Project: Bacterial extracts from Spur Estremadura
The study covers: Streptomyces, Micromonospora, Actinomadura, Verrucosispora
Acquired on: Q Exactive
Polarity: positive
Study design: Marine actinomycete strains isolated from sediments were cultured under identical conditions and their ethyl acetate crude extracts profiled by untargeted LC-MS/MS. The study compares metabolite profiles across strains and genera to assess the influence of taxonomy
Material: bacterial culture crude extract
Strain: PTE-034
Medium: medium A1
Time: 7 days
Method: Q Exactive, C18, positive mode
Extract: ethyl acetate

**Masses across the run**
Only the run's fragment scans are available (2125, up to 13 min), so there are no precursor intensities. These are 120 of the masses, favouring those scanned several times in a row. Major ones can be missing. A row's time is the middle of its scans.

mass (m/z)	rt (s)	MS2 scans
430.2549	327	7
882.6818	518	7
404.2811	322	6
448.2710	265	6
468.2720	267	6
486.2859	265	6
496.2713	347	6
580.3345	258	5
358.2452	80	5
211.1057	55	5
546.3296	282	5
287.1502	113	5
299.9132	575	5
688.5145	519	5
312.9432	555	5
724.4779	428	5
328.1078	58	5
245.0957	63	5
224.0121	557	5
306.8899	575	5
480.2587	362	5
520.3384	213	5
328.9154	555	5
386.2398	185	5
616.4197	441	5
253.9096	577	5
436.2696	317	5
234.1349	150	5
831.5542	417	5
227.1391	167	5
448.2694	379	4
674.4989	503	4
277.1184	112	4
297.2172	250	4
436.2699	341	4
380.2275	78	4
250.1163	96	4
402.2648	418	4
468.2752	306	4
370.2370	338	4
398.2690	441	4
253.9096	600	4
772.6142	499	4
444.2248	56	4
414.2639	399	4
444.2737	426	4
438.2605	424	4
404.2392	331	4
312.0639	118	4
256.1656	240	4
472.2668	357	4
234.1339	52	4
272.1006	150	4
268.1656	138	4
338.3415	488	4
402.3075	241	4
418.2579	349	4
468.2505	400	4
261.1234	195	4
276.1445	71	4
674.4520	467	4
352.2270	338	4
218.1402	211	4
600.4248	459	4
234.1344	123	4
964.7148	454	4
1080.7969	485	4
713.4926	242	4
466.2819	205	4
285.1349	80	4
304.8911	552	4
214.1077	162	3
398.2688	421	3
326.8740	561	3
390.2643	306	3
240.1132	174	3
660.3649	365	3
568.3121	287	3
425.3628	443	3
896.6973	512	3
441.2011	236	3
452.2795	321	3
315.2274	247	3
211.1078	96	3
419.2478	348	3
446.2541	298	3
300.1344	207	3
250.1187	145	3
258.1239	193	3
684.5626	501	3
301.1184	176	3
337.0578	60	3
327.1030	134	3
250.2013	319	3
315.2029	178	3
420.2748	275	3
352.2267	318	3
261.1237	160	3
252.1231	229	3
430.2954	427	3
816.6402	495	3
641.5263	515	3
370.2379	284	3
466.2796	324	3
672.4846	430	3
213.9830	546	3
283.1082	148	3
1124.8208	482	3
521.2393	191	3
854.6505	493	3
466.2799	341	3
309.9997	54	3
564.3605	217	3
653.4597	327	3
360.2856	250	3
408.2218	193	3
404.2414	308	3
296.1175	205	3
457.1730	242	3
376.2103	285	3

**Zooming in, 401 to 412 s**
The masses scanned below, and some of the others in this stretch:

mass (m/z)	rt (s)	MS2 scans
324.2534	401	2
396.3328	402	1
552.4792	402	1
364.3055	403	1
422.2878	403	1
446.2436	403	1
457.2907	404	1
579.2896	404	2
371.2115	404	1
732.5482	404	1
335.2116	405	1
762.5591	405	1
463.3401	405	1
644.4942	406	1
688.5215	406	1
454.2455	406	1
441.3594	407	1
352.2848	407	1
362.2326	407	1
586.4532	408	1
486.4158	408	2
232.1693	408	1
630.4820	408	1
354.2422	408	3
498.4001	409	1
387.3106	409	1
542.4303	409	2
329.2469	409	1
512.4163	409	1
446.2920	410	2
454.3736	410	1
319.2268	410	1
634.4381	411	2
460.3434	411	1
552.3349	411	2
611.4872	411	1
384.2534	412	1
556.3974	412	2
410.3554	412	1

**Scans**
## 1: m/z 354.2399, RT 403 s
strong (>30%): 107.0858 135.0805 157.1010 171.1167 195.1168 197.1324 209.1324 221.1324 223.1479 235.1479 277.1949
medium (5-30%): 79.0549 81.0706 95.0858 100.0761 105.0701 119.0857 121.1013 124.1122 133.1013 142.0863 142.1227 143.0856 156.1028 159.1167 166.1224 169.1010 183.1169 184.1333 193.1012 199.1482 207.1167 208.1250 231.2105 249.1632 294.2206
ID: Tentative formulas, best first: C16H37NO5P+ 0.56. The first would be C16H36NO5P as [M+H]+. Assuming C16H37NO5P+: peaks explained: 277.1949 C14H30O3P+, 107.0858 C8H11+. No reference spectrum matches.

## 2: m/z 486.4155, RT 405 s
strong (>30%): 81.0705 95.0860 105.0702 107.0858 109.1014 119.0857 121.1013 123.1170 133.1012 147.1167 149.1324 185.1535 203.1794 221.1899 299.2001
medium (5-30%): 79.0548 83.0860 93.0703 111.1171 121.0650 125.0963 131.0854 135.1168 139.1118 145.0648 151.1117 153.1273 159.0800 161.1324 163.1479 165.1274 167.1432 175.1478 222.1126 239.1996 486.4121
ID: Fragment formulas: 221.1899 C15H25O+, 203.1794 C15H23+, 81.0705 C6H9+. Ion formula probably C28H56NO5+.

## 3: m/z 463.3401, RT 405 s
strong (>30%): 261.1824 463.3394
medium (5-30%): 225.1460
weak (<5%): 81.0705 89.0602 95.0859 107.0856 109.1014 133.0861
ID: Tentative formulas, best first: C23H47N2O7+ 0.10. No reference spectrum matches.

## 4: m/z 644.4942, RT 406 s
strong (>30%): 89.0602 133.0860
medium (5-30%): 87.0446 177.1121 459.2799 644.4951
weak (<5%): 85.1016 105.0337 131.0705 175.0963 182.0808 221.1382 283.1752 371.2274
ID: Level 3: related to the [M+NH4]+ ion of Polidocanol, CCCCCCCCCCCCOCCOCCOCCOCCOCCOCCOCCOCCOCCO, with +C2H4O (+44.0262 Da). So [M+NH4]+ of C32H66O11. The link is tentative.

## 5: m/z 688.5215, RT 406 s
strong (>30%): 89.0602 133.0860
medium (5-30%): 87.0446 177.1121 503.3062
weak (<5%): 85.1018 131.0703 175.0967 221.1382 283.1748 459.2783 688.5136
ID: Fragment formulas: 177.1121 C8H17O4+, 133.0860 C6H13O3+, 89.0602 C4H9O2+. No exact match. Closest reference: Polidocanol, CCCCCCCCCCCCOCCOCCOCCOCCOCCOCCOCCOCCOCCO ([M+NH4]+ 600.4681), shifted by +88.0524 (+C4H8O2). Ion C34H74NO12+, neutral C34H70O12. The formula is firmer than the structure.

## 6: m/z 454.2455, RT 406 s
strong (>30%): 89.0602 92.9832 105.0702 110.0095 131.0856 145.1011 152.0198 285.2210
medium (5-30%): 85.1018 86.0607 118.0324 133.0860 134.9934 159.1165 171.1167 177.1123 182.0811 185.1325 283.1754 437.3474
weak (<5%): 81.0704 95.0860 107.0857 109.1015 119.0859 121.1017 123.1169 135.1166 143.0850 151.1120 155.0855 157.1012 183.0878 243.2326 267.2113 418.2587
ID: By mass alone: 145.1011 C11H13+, 131.0856 C10H11+, 105.0702 C8H9+, 89.0602 C4H9O2+, 85.1018 C6H13+. Tentative formulas, best first: C23H36NO8+ 0.43. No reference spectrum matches.

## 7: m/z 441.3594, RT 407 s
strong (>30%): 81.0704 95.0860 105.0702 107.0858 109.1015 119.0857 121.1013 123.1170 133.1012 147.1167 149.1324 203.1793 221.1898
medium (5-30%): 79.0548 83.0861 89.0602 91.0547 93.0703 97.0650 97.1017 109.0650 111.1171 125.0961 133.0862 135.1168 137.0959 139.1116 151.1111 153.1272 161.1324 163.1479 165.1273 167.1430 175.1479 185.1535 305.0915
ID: Tentative formulas, best first: C26H49O5+ 0.61. The first would be C26H48O5 as [M+H]+. Assuming C26H49O5+: fragment formulas: 147.1167 C11H15+, 107.0858 C8H11+, 95.0860 C7H11+, 81.0704 C6H9+. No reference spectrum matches.

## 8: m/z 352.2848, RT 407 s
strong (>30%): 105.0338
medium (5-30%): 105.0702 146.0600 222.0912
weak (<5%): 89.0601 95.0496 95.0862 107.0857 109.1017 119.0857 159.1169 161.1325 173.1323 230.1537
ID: Peaks explained: 105.0702 C8H9+, 105.0338 C7H5O+, 95.0496 C6H7O+. Ion formula probably C21H38NO3+.

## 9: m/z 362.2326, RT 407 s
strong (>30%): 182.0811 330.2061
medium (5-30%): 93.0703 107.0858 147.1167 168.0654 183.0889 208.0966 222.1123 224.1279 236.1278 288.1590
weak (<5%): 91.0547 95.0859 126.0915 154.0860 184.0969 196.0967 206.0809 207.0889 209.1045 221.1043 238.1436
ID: Peaks explained: 330.2061 C20H28NO3+, 222.1123 C12H16NO3+, 182.0811 C9H12NO3+, 93.0703 C7H9+. Likely formula C21H31NO4 ([M+H]+, ion C21H32NO4+).
Ranked candidates for C21H31NO4 [M+H]+:
  0.13 COc1[nH]c(CC=C(C)CC=CC(C)=CC(C)OC)c(C)c(=O)c1OC (in silico)
  0.87 something else

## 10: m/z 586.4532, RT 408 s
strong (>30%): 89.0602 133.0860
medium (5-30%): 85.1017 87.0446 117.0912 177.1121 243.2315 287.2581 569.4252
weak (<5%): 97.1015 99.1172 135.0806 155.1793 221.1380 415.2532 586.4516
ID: Peaks explained: 133.0860 C6H13O3+, 89.0602 C4H9O2+. Likely CCCCCCCCCCCOCCOCCOCCOCCOCCOCCOCCOCCOCCO or a close isomer (C29H60O10, [M+NH4]+). Class: Organooxygen compounds.

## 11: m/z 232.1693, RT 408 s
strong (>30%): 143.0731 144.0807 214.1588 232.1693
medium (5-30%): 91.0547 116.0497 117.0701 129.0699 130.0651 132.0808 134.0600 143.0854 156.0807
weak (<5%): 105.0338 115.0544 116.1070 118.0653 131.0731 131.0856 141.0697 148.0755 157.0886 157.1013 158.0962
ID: Assigned ions: 214.1588 C15H20N+, 144.0807 C10H10N+. Ion formula C15H22NO+; adduct and structure open.

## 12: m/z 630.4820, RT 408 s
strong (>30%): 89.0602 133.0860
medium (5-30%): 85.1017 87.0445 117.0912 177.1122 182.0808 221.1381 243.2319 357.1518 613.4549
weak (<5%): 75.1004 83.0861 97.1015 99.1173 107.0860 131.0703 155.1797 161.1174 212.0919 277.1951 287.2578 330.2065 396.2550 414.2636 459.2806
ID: Fragment formulas: 177.1122 C8H17O4+, 133.0860 C6H13O3+, 89.0602 C4H9O2+, 85.1017 C6H13+. Tentatively CCCCCCCCCCCOCCOCCOCCOCCOCCOCCOCCOCCOCCOCCO or a related isomer (C31H64O11, [M+NH4]+). Class: Organooxygen compounds.

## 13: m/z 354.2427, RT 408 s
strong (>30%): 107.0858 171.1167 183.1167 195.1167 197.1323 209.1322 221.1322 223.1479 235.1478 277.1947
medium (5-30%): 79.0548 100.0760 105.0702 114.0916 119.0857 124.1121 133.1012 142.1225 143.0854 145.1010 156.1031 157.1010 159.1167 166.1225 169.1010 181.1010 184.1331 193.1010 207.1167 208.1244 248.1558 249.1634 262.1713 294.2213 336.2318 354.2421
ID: Fragments: 277.1947 C21H25+, 221.1322 C17H17+, 107.0858 C8H11+. Ion formula C23H32NO2+; adduct and structure open.

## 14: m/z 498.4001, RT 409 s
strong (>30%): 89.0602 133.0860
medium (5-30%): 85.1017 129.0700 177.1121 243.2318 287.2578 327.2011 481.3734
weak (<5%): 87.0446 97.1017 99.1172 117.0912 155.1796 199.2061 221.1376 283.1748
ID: Neutral losses: NH3 to 481.3734. Tentatively CCCCCCCCCCCOCCOCCOCCOCCOCCOCCOCCO or a related isomer (C25H52O8, [M+NH4]+). Class: Organooxygen compounds.

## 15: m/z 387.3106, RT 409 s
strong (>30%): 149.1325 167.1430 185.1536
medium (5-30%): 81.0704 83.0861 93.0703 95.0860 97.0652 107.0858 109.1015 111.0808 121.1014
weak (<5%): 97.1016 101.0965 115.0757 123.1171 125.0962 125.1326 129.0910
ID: Fragment formulas: 185.1536 C11H21O2+, 167.1430 C11H19O+, 149.1325 C11H17+. Level 3: C22H42O5 | [M+H]+ | Bourgeanic acid or isomer | CCC(C)CC(C)C(O)C(C)C(=O)OC(C(C)CC(C)CC)C(C)C(=O)O. Compound class: Fatty Acyls.

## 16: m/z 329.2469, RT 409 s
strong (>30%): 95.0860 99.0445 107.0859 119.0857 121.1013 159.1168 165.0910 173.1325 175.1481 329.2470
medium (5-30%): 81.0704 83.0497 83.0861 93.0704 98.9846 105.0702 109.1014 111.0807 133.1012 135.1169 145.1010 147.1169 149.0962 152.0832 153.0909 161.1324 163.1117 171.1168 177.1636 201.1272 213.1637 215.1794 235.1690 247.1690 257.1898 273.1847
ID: Neutral losses: C4H8 to 273.1847. Fragment formulas: 99.0445 C5H7O2+, 95.0860 C7H11+. Ion formula probably C22H33O2+.

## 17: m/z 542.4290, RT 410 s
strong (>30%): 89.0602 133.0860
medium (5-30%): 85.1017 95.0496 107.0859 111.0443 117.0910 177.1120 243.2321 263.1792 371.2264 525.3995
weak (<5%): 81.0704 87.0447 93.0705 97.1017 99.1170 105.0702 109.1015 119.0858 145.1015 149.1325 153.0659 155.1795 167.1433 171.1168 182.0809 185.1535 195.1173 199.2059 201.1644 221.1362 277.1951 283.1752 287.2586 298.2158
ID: Assigned product ions: 133.0860 C6H13O3+, 89.0602 C4H9O2+. Tentatively CCCCCCCCCCCOCCOCCOCCOCCOCCOCCOCCOCCO or a related isomer (C27H56O9, [M+NH4]+). Class: Organooxygen compounds.

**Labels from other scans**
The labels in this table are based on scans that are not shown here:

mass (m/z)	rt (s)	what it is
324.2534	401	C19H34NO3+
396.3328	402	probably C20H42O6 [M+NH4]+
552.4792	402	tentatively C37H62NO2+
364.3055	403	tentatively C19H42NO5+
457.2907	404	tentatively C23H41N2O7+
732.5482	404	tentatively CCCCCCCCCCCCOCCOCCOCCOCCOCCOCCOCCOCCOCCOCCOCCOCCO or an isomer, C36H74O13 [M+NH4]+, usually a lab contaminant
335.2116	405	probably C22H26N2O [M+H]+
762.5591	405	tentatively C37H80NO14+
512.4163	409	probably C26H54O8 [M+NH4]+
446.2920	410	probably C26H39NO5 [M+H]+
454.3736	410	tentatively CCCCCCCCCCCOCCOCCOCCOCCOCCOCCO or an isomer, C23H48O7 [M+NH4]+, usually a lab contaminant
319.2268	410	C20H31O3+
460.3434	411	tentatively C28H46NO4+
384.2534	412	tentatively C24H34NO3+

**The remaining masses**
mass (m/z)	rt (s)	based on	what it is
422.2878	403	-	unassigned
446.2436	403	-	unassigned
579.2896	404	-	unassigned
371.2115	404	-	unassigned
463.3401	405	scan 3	unassigned
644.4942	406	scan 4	probably C32H66O11 [M+NH4]+
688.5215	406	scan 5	probably C34H70O12 [M+NH4]+
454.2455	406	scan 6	unassigned
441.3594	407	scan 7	unassigned
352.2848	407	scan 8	tentatively C21H38NO3+
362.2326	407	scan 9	probably C21H31NO4 [M+H]+
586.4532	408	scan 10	likely CCCCCCCCCCCOCCOCCOCCOCCOCCOCCOCCOCCOCCO or an isomer, C29H60O10 [M+NH4]+, usually a lab contaminant
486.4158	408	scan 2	tentatively C28H56NO5+
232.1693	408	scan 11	C15H22NO+
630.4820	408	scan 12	tentatively CCCCCCCCCCCOCCOCCOCCOCCOCCOCCOCCOCCOCCOCCO or an isomer, C31H64O11 [M+NH4]+, usually a lab contaminant
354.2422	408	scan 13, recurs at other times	C23H32NO2+ (perhaps background, or a peak's tail)
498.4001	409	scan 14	tentatively CCCCCCCCCCCOCCOCCOCCOCCOCCOCCOCCO or an isomer, C25H52O8 [M+NH4]+, usually a lab contaminant
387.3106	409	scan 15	tentatively Bourgeanic acid or an isomer, C22H42O5 [M+H]+
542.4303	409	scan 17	tentatively CCCCCCCCCCCOCCOCCOCCOCCOCCOCCOCCOCCO or an isomer, C27H56O9 [M+NH4]+, usually a lab contaminant
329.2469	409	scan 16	tentatively C22H33O2+
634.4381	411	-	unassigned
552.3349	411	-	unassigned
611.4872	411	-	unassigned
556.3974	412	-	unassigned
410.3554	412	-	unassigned